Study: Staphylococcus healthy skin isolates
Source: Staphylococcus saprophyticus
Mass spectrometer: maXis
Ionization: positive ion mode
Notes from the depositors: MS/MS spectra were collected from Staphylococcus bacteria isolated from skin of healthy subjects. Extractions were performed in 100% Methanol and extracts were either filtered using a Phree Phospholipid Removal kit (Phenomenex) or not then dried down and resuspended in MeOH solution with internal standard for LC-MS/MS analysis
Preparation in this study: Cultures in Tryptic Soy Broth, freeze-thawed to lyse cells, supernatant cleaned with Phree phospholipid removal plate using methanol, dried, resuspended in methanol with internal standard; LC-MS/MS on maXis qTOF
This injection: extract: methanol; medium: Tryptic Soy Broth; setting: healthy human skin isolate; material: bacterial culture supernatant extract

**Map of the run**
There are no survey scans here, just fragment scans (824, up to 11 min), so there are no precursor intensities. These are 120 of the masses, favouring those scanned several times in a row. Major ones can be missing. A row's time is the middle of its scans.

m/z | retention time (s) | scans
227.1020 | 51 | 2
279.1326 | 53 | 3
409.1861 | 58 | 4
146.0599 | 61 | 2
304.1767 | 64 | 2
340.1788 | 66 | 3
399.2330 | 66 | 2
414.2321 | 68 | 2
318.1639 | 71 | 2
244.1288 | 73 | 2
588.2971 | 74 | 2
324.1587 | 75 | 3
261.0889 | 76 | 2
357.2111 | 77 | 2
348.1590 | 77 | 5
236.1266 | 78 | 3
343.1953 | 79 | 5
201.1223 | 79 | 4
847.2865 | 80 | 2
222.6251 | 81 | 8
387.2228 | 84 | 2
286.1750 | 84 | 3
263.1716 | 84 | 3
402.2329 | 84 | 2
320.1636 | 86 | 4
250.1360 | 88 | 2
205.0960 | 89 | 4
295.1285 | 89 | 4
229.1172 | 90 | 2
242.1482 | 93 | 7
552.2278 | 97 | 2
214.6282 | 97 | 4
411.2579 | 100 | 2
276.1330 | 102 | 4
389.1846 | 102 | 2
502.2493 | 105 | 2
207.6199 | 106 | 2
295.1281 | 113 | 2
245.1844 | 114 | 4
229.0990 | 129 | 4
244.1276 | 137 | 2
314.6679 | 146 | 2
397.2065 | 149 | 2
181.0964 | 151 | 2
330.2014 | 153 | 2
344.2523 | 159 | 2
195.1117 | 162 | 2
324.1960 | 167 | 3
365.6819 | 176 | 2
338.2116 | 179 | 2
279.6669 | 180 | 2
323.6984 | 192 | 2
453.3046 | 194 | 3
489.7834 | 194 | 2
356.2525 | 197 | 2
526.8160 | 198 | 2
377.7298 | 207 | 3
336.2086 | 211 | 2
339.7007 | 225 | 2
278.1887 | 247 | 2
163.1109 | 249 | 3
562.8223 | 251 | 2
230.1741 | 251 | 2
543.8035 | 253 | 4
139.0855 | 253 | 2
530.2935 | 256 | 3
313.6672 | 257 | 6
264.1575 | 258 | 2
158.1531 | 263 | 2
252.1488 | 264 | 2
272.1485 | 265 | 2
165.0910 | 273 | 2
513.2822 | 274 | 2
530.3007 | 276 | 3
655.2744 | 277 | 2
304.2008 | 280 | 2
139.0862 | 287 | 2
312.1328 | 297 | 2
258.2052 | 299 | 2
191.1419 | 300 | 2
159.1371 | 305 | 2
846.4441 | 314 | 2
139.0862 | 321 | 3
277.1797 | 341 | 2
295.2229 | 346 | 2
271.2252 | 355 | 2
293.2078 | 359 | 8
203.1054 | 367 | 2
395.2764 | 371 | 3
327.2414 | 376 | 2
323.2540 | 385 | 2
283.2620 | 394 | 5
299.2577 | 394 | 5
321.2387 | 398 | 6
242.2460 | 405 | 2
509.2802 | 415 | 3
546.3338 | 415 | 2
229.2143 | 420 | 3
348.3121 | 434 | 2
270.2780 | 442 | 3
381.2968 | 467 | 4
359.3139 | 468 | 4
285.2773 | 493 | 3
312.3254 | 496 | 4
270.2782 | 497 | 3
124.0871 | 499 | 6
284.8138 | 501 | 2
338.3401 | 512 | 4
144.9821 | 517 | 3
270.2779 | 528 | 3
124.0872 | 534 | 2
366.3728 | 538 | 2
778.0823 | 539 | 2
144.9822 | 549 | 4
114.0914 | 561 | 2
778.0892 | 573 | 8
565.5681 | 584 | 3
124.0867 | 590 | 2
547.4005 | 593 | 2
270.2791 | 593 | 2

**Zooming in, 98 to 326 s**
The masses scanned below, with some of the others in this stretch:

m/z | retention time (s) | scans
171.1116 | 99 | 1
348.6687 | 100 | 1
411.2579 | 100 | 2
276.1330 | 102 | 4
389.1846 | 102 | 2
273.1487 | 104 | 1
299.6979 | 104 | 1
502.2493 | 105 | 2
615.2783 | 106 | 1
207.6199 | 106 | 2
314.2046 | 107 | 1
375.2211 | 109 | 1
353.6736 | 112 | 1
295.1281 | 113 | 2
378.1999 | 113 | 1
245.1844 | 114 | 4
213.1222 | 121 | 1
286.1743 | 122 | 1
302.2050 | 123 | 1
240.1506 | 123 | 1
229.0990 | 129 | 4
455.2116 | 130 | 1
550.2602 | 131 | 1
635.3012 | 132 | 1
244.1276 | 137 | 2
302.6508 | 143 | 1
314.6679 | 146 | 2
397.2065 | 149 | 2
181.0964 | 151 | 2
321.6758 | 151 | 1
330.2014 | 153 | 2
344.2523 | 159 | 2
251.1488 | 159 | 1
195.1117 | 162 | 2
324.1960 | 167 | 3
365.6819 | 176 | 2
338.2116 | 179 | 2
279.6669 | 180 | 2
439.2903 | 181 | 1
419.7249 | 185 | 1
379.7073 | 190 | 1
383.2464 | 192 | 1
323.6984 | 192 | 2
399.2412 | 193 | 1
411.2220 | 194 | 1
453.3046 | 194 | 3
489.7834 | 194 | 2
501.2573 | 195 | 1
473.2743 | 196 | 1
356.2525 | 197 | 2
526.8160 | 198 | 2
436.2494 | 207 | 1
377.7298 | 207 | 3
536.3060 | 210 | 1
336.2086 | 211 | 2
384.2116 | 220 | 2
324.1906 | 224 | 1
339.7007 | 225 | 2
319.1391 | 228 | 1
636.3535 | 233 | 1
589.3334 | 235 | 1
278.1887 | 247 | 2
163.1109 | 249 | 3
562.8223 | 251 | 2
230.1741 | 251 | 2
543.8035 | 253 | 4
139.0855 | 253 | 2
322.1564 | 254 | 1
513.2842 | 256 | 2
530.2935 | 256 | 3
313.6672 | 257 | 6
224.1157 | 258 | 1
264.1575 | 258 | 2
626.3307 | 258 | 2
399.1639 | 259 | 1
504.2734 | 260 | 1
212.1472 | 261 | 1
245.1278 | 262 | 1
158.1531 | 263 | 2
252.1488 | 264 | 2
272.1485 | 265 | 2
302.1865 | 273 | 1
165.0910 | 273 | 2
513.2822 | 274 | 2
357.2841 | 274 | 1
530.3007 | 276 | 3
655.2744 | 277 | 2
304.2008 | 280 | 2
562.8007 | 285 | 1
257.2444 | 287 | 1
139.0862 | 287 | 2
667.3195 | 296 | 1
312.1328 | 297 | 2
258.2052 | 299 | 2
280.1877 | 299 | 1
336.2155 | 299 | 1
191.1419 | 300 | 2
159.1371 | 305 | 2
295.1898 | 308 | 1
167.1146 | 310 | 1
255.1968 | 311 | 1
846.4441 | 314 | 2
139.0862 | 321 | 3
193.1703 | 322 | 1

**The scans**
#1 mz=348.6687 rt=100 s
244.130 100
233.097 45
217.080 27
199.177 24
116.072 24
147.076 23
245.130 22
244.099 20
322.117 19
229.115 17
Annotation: Low-mass fragments fit 116.072 C5H10NO2+. Formula: undetermined. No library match.

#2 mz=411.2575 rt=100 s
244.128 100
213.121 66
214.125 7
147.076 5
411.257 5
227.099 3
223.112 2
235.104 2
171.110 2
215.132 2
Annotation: [M+H]+ of C20H34N4O5; probably CC(C)C(N)C(=O)NC(C(=O)N1CCCC1C(=O)N1CCCC1C(=O)O)C(C)C or a near isomer. (p = 0.74). Class: Polypeptides.
Annotated peaks: 147.076 C5H11N2O3+ | 244.128 C10H18N3O4+ | 411.257 C20H35N4O5+ (precursor)

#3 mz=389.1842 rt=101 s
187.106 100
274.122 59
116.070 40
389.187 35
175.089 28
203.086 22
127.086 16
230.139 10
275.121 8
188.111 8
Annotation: C16H29N4O5S+; most likely C16H28N4O5S as [M+H]+. No structure assigned. (p = 0.78). Class: Polypeptides.
Annotated peaks: 116.070 C5H10NO2+ | 127.086 C6H11N2O+ | 175.089 C7H15N2OS+ | 187.106 C8H15N2O3+ | 230.139 C11H20NO4+ | 274.122 C11H20N3O3S+ | 275.121 C15H19N2OS+ | 389.187 C16H29N4O5S+ (precursor)
Structure candidates for C16H28N4O5S [M+H]+, most likely first: CSCCC(NC(=O)C(C)N)C(=O)NC(C)C(=O)N1CCCC1C(=O)O (in silico) (0.08) | CSCCC(N)C(=O)NC(C)C(=O)NC(C)C(=O)N1CCCC1C(=O)O (in silico) (0.03) | something else (0.89)

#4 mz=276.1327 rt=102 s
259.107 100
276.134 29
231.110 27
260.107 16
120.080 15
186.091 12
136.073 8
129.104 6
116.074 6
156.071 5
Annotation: Tentatively Cyclo(S-Phe-S-Gln), NC(=O)CCC1NC(=O)C(Cc2ccccc2)NC1=O or a related isomer (C14H17N3O3, [M+H]+). (p = 0.62).
Annotated peaks: 120.080 C8H10N+ | 136.073 C3H10N3O3+ | 186.091 C12H12NO+ | 231.110 C13H15N2O2+ | 259.107 C14H15N2O3+ | 276.134 C14H18N3O3+ (precursor)

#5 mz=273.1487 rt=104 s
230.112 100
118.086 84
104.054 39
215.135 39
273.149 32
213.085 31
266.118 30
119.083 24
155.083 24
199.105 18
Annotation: Formula: undetermined. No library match.

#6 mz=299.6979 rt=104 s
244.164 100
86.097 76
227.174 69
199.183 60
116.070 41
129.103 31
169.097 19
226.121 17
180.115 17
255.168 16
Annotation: Low-mass fragments fit 86.097 C5H12N+. Formula: undetermined. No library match.

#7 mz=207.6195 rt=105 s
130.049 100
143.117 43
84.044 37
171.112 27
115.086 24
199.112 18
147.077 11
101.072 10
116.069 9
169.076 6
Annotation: Formula: undetermined. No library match.

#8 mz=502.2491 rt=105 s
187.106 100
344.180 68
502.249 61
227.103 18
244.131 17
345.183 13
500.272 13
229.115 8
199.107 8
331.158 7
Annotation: Formula: undetermined. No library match.

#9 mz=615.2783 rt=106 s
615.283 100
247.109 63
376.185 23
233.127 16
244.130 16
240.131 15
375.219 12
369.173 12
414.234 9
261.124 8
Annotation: C26H43N6O9S+; most likely C26H42N6O9S as [M+H]+. No structure assigned. A better scan would help confirm this. (p = 0.83).
Annotated peaks: 233.127 C13H17N2O2+ | 240.131 C6H18N5O5+ | 244.130 C10H18N3O4+ | 615.283 C26H43N6O9S+ (precursor)
Structure candidates for C26H42N6O9S [M+H]+, most likely first: CSCCC(NC(=O)C1CCCN1C(=O)C(CCC(=O)O)NC(=O)C(CCCCN)NC(=O)C1CCC(=O)N1)C(=O)O (in silico) (0.13) | something else (0.87)

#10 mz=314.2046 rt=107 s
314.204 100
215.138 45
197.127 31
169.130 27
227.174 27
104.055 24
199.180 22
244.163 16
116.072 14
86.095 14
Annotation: C15H28N3O4+; most likely C15H27N3O4 as [M+H]+. No structure assigned. A better scan would help confirm this. (p = 0.84).
Annotated peaks: 86.095 C5H12N+ | 116.072 C5H10NO2+ | 197.127 C10H17N2O2+ | 199.180 C11H23N2O+ | 215.138 C10H19N2O3+ | 227.174 C12H23N2O2+ | 244.163 C11H22N3O3+ | 314.204 C15H28N3O4+ (precursor)
Structure candidates for C15H27N3O4 [M+H]+, most likely first: Pro-Val-Val, CC(C)C(NC(=O)C(NC(=O)C1CCCN1)C(C)C)C(=O)O (0.42) | Val-Pro-Val, CC(C)C(N)C(=O)N1CCCC1C(=O)NC(C(=O)O)C(C)C (0.04) | something else (0.54)

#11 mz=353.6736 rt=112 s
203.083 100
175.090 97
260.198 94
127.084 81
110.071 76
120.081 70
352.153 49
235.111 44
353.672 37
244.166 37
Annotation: Formula: undetermined. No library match.

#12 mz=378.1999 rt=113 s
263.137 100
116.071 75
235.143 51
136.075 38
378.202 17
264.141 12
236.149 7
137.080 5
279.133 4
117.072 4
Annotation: Tentatively Val-Tyr-Pro, CC(C)C(N)C(=O)NC(Cc1ccc(O)cc1)C(=O)N1CCCC1C(=O)O or a related isomer (C19H27N3O5, [M+H]+). (p = 0.50). Class: Carboxylic acids and derivatives.
Annotated peaks: 116.071 C5H10NO2+ | 136.075 C8H10NO+ | 235.143 C13H19N2O2+ | 263.137 C14H19N2O3+ | 279.133 C14H19N2O4+ | 378.202 C19H28N3O5+ (precursor)
Structure candidates for C19H27N3O5 [M+H]+, most likely first: Val-Tyr-Pro, CC(C)C(N)C(=O)NC(Cc1ccc(O)cc1)C(=O)N1CCCC1C(=O)O (0.13) | Tyr-Val-Pro, CC(C)C(NC(=O)C(N)Cc1ccc(O)cc1)C(=O)N1CCCC1C(=O)O (0.04) | something else (0.83)

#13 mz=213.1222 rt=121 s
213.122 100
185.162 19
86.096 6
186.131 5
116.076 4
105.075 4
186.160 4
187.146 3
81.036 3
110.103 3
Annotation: Low-mass fragments fit 86.096 C5H12N+. Formula: undetermined. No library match.

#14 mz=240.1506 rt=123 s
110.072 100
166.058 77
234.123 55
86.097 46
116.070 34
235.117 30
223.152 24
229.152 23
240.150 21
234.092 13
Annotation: Low-mass fragments fit 86.097 C5H12N+. Formula: undetermined. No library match.

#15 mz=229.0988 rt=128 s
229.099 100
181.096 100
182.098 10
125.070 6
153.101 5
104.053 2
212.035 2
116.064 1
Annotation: Tentatively cyclo(methionylpropyl), CSCCC1NC(=O)C2CCCN2C1=O or a related isomer (C10H16N2O2S, [M+H]+). (p = 0.59).
Annotated peaks: 125.070 C6H9N2O+ | 153.101 C8H13N2O+ | 181.096 C9H13N2O2+ | 229.099 C10H17N2O2S+ (precursor)

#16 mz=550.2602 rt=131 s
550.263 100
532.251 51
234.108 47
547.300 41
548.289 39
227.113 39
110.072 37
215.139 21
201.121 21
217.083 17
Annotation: Losses from the precursor: H2O to 532.251. Formula: undetermined. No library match.

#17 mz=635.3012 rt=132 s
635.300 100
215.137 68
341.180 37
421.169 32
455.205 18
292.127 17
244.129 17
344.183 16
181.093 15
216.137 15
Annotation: C29H43N6O10+; most likely C29H42N6O10 as [M+H]+. No structure assigned. (p = 0.87). Class: Carboxylic acids and derivatives. A better scan would help confirm this.
Annotated peaks: 181.093 C4H13N4O4+ | 216.137 C14H18NO+ | 244.129 C10H18N3O4+ | 635.300 C29H43N6O10+ (precursor)
Structure candidates for C29H42N6O10 [M+H]+, most likely first: CC(C)C(NC(=O)C1CCCN1C(=O)C(CCC(=O)O)NC(=O)C(CCC(N)=O)NC(=O)C(N)Cc1ccc(O)cc1)C(=O)O (in silico) (0.17) | something else (0.83)

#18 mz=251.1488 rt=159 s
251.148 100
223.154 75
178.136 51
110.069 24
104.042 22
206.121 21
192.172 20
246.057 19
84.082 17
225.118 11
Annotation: Losses from the precursor: CO to 223.154. Low-mass fragments fit 84.082 C5H10N+. Ranked ion formulas (unconfirmed): C12H19N4O2+, score 0.12. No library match.

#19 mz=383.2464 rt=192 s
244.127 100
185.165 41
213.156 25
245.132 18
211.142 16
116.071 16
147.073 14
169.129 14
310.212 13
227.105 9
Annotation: Low-mass fragments fit 116.071 C5H10NO2+. Formula: undetermined. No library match.

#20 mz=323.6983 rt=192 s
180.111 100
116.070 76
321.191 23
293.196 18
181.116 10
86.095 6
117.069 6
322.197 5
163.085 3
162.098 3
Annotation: Low-mass fragments fit 116.070 C5H10NO2+, 86.095 C5H12N+. Formula: undetermined. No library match.

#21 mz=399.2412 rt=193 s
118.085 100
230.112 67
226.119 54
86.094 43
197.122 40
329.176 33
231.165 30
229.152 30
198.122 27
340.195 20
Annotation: Low-mass fragments fit 118.085 C5H12NO2+. Formula: undetermined. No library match.

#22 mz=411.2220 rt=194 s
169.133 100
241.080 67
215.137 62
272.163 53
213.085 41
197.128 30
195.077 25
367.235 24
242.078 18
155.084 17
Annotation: Losses from the precursor: CO2 to 367.235. Formula: undetermined. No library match.

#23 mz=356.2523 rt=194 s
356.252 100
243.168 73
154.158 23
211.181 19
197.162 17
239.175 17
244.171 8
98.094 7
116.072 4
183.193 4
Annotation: C18H34N3O4+; most likely C18H33N3O4 as [M+H]+. No structure assigned. (p = 0.75). Class: Carboxylic acids and derivatives. A better scan would help confirm this.
Annotated peaks: 116.072 C5H10NO2+ | 154.158 C10H20N+ | 197.162 C11H21N2O+ | 211.181 C12H23N2O+ | 239.175 C13H23N2O2+ | 243.168 C12H23N2O3+ | 356.252 C18H34N3O4+ (precursor)

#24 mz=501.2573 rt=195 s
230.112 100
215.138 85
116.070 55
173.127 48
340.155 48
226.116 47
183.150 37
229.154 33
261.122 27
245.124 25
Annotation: Low-mass fragments fit 116.070 C5H10NO2+. Ranked ion formulas (unconfirmed): C27H37N2O7+, score 0.09. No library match.

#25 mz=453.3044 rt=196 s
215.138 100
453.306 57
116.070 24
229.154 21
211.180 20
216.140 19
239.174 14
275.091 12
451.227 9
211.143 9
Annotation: Best ion formula, uncertain: C23H41N4O5+. A better scan would help confirm this. (p = 0.77).
Annotated peaks: 116.070 C5H10NO2+ | 211.143 C11H19N2O2+ | 211.180 C12H23N2O+ | 215.138 C10H19N2O3+ | 229.154 C11H21N2O3+ | 453.306 C23H41N4O5+ (precursor)

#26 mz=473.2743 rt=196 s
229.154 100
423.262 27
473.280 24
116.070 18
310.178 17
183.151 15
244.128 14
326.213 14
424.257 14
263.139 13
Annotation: C25H37N4O5+; most likely C25H36N4O5 as [M+H]+. No structure assigned. (p = 0.93). Class: Polypeptides. A better scan would help confirm this.
Annotated peaks: 116.070 C5H10NO2+ | 229.154 C11H21N2O3+ | 244.128 C10H18N3O4+ | 263.139 C14H19N2O3+ | 326.213 C21H28NO2+ | 423.262 C21H35N4O5+ | 473.280 C25H37N4O5+ (precursor)
Structure candidates for C25H36N4O5 [M+H]+, most likely first: CCC(C)C(NC(=O)C1CCCN1C(=O)C(Cc1ccccc1)NC(=O)C1CCCN1)C(=O)O (in silico) (0.17) | CC(C)CC(NC(=O)C1CCCN1C(=O)C(Cc1ccccc1)NC(=O)C1CCCN1)C(=O)O (in silico) (0.03) | something else (0.80)

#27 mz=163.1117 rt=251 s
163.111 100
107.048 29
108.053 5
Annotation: C11H15O+; most likely C11H14O as [M+H]+. No structure assigned. (p = 0.79).
Annotated peaks: 107.048 C7H7O+ | 163.111 C11H15O+ (precursor)

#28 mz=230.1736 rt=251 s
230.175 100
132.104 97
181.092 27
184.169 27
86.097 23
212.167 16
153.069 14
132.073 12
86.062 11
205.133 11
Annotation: C12H24NO3+; most likely C12H23NO3 as [M+H]+. No structure assigned. A better scan would help confirm this. (p = 0.92).
Annotated peaks: 86.097 C5H12N+ | 132.104 C6H14NO2+ | 184.169 C11H22NO+ | 230.175 C12H24NO3+ (precursor)

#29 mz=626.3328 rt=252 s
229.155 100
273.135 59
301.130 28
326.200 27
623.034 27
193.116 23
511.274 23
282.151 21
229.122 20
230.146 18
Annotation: Best ion formula, uncertain: C31H44N7O7+. A better scan would help confirm this. (p = 0.61).
Annotated peaks: 229.122 C15H17O2+ | 229.155 C11H21N2O3+

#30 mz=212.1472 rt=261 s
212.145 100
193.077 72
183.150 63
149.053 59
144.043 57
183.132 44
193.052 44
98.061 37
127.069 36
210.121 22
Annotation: Best ion formula, uncertain: C11H19N2O2+. The selected precursor is its M+1 isotope peak.

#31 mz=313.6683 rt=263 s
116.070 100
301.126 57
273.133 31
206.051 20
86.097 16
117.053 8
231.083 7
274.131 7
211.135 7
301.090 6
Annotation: Low-mass fragments fit 86.097 C5H12N+. Formula: undetermined. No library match.

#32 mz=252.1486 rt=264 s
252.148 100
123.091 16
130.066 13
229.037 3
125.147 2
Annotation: C16H18N3+; most likely C16H17N3 as [M+H]+. No structure assigned. (p = 0.80). Class: Indoles and derivatives.
Annotated peaks: 123.091 C7H11N2+ | 130.066 C9H8N+ | 252.148 C16H18N3+ (precursor)

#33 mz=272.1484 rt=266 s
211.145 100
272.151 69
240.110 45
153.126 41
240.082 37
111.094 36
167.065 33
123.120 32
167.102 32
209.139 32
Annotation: Best ion formula, uncertain: C13H22NO5+. A better scan would help confirm this.

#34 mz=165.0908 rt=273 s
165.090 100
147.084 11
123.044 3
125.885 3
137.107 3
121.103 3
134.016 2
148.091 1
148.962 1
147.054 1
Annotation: C10H13O2+; most likely C10H12O2 as [M+H]+. No structure assigned.

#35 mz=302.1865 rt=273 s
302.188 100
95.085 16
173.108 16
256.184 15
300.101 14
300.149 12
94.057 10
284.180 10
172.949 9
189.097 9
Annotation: Ranked ion formulas (unconfirmed): C15H29NO3P+, score 0.66. The first would be C15H28NO3P as [M+H]+. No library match.

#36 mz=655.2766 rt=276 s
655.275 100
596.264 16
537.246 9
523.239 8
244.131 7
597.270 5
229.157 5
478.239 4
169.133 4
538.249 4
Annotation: Losses from the precursor: C5H8O4 to 523.239. Formula: undetermined. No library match.

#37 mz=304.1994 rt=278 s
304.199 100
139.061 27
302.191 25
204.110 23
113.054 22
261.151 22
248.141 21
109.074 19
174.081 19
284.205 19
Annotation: Best ion formula, uncertain: C17H26N3O2+. A better scan would help confirm this. Much of the strong signal is not assigned to this ion.

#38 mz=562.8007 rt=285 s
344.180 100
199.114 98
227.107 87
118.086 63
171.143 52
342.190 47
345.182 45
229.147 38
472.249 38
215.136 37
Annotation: Low-mass fragments fit 118.086 C5H12NO2+. Formula: undetermined. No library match.

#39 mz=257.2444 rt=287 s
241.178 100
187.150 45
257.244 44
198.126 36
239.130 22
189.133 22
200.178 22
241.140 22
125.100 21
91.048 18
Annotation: Best ion formula, uncertain: C16H33O2+. A better scan would help confirm this. Much of the strong signal is not assigned to this ion.

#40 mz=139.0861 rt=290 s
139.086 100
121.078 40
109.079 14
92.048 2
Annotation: Best ion formula, uncertain: C7H11N2O+. A better scan would help confirm this.

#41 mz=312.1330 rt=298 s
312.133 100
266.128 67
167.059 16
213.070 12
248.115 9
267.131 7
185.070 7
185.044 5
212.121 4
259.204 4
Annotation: C17H18N3O3+; most likely C17H17N3O3 as [M+H]+. No structure assigned. (p = 0.83).
Annotated peaks: 167.059 C11H7N2+ | 185.070 C11H9N2O+ | 266.128 C16H16N3O+ | 312.133 C17H18N3O3+ (precursor)

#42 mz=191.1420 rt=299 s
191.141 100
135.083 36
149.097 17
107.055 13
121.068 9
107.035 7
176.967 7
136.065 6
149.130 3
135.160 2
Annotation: Ion formula C13H19O+; adduct and structure open. A better scan would help confirm this.

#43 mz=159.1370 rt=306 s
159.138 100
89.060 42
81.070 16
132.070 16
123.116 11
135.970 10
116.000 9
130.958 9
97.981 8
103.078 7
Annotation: [M+H]+ of C9H18O2; best candidate, uncertain: Perlargonic acid, CCCCCCCCC(=O)O. (p = 0.61).
Annotated peaks: 81.070 C6H9+ | 123.116 C9H15+ | 159.138 C9H19O2+ (precursor)
Structure candidates for C9H18O2 [M+H]+, most likely first: Perlargonic acid, CCCCCCCCC(=O)O (0.61) | Pentyl butyrate, CCCCCOC(=O)CCC (0.04) | something else (0.35)

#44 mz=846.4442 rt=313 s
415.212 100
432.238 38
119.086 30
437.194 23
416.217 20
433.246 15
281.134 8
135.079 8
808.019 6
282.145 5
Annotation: Best ion formula, uncertain: C48H64NO12+. This ion alone may not settle the call. (p = 0.71).
Annotated peaks: 119.086 C9H11+ | 135.079 C9H11O+ | 281.134 C22H17+ | 432.238 C24H34NO6+

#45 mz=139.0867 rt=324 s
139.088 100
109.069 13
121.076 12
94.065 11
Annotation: C7H11N2O+; most likely C7H10N2O as [M+H]+. No structure assigned. (p = 0.90).
Annotated peaks: 94.065 C6H8N+ | 121.076 C7H9N2+ | 139.088 C7H11N2O+ (precursor)

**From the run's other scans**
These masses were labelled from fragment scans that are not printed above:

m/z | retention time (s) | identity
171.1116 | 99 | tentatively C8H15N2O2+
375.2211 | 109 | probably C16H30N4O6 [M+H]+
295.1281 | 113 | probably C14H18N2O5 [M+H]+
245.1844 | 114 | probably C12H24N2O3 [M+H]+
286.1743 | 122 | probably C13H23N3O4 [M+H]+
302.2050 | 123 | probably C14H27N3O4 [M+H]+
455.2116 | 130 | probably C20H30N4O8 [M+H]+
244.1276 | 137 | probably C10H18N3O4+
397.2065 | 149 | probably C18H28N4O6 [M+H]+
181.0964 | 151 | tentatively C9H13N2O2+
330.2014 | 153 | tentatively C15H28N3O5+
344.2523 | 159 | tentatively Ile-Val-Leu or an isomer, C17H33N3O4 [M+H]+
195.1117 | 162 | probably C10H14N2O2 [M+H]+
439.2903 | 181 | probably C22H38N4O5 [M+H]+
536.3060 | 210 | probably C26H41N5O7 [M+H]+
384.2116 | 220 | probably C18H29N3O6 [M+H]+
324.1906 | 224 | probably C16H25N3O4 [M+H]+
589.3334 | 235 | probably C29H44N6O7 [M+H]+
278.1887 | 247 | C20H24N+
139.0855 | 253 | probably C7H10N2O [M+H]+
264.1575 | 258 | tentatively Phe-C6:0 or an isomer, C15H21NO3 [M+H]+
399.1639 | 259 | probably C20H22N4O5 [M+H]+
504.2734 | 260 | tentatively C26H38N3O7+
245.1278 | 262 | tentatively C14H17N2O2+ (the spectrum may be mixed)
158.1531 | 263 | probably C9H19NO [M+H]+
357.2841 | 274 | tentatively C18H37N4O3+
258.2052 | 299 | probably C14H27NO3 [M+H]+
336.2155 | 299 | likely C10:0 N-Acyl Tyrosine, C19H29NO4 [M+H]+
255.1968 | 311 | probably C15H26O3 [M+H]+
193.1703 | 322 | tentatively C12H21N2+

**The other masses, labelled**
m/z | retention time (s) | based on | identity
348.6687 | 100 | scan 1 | unknown
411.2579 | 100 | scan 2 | likely CC(C)C(N)C(=O)NC(C(=O)N1CCCC1C(=O)N1CCCC1C(=O)O)C(C)C or an isomer, C20H34N4O5 [M+H]+
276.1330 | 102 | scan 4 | tentatively Cyclo(S-Phe-S-Gln) or an isomer, C14H17N3O3 [M+H]+
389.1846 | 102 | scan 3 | probably C16H28N4O5S [M+H]+
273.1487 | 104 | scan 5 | unknown
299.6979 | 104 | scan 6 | unknown
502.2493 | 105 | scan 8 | unknown
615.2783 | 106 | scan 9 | probably C26H42N6O9S [M+H]+
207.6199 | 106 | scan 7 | unknown
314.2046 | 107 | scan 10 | probably C15H27N3O4 [M+H]+
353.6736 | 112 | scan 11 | unknown
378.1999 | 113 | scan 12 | tentatively Val-Tyr-Pro or an isomer, C19H27N3O5 [M+H]+
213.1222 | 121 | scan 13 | unknown
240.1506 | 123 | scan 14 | unknown
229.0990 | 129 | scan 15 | tentatively cyclo(methionylpropyl) or an isomer, C10H16N2O2S [M+H]+
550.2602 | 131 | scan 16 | unknown
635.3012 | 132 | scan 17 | probably C29H42N6O10 [M+H]+
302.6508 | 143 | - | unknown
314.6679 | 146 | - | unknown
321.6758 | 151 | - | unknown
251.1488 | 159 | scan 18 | unknown
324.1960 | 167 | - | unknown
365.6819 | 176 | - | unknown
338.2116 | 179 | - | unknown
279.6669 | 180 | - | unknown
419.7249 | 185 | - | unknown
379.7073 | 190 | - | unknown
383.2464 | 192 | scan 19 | unknown
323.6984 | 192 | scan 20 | unknown
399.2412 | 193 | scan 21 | unknown
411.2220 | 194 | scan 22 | unknown
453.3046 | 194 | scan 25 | tentatively C23H41N4O5+
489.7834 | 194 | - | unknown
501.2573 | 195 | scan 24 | unknown
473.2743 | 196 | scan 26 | probably C25H36N4O5 [M+H]+
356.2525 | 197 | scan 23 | probably C18H33N3O4 [M+H]+
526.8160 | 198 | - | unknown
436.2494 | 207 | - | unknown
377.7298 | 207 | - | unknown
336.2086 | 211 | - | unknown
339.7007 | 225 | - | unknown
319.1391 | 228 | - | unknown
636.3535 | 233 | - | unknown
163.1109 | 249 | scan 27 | probably C11H14O [M+H]+
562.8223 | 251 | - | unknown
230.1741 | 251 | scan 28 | probably C12H23NO3 [M+H]+
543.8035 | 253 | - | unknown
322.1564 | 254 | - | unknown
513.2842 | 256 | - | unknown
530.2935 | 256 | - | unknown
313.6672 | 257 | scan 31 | unknown
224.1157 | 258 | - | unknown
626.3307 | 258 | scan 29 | tentatively C31H44N7O7+
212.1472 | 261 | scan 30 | perhaps an isotope peak of C11H19N2O2+
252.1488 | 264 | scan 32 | probably C16H17N3 [M+H]+
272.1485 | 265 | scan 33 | tentatively C13H22NO5+
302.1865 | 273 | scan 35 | unknown
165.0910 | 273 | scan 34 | probably C10H12O2 [M+H]+
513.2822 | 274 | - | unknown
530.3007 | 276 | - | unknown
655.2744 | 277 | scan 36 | unknown
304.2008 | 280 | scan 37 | tentatively C17H26N3O2+ (the spectrum may be mixed)
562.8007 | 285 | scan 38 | unknown
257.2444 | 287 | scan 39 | tentatively C16H33O2+ (the spectrum may be mixed)
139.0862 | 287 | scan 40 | tentatively C7H11N2O+
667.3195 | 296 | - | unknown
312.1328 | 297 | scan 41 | probably C17H17N3O3 [M+H]+
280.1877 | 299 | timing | probably [M+Na]+ of the molecule that gives 258.2052 (C14H27NO3)
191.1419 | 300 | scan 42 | probably C13H19O+
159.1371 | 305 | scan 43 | tentatively Perlargonic acid, C9H18O2 [M+H]+
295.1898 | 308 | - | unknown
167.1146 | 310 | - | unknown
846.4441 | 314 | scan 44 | tentatively C48H64NO12+
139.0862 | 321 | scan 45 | probably C7H10N2O [M+H]+

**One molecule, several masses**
- At 299 s, 2 masses probably come from one molecule, C14H27NO3: 258.2052 [M+H]+ and 280.1877 [M+Na]+.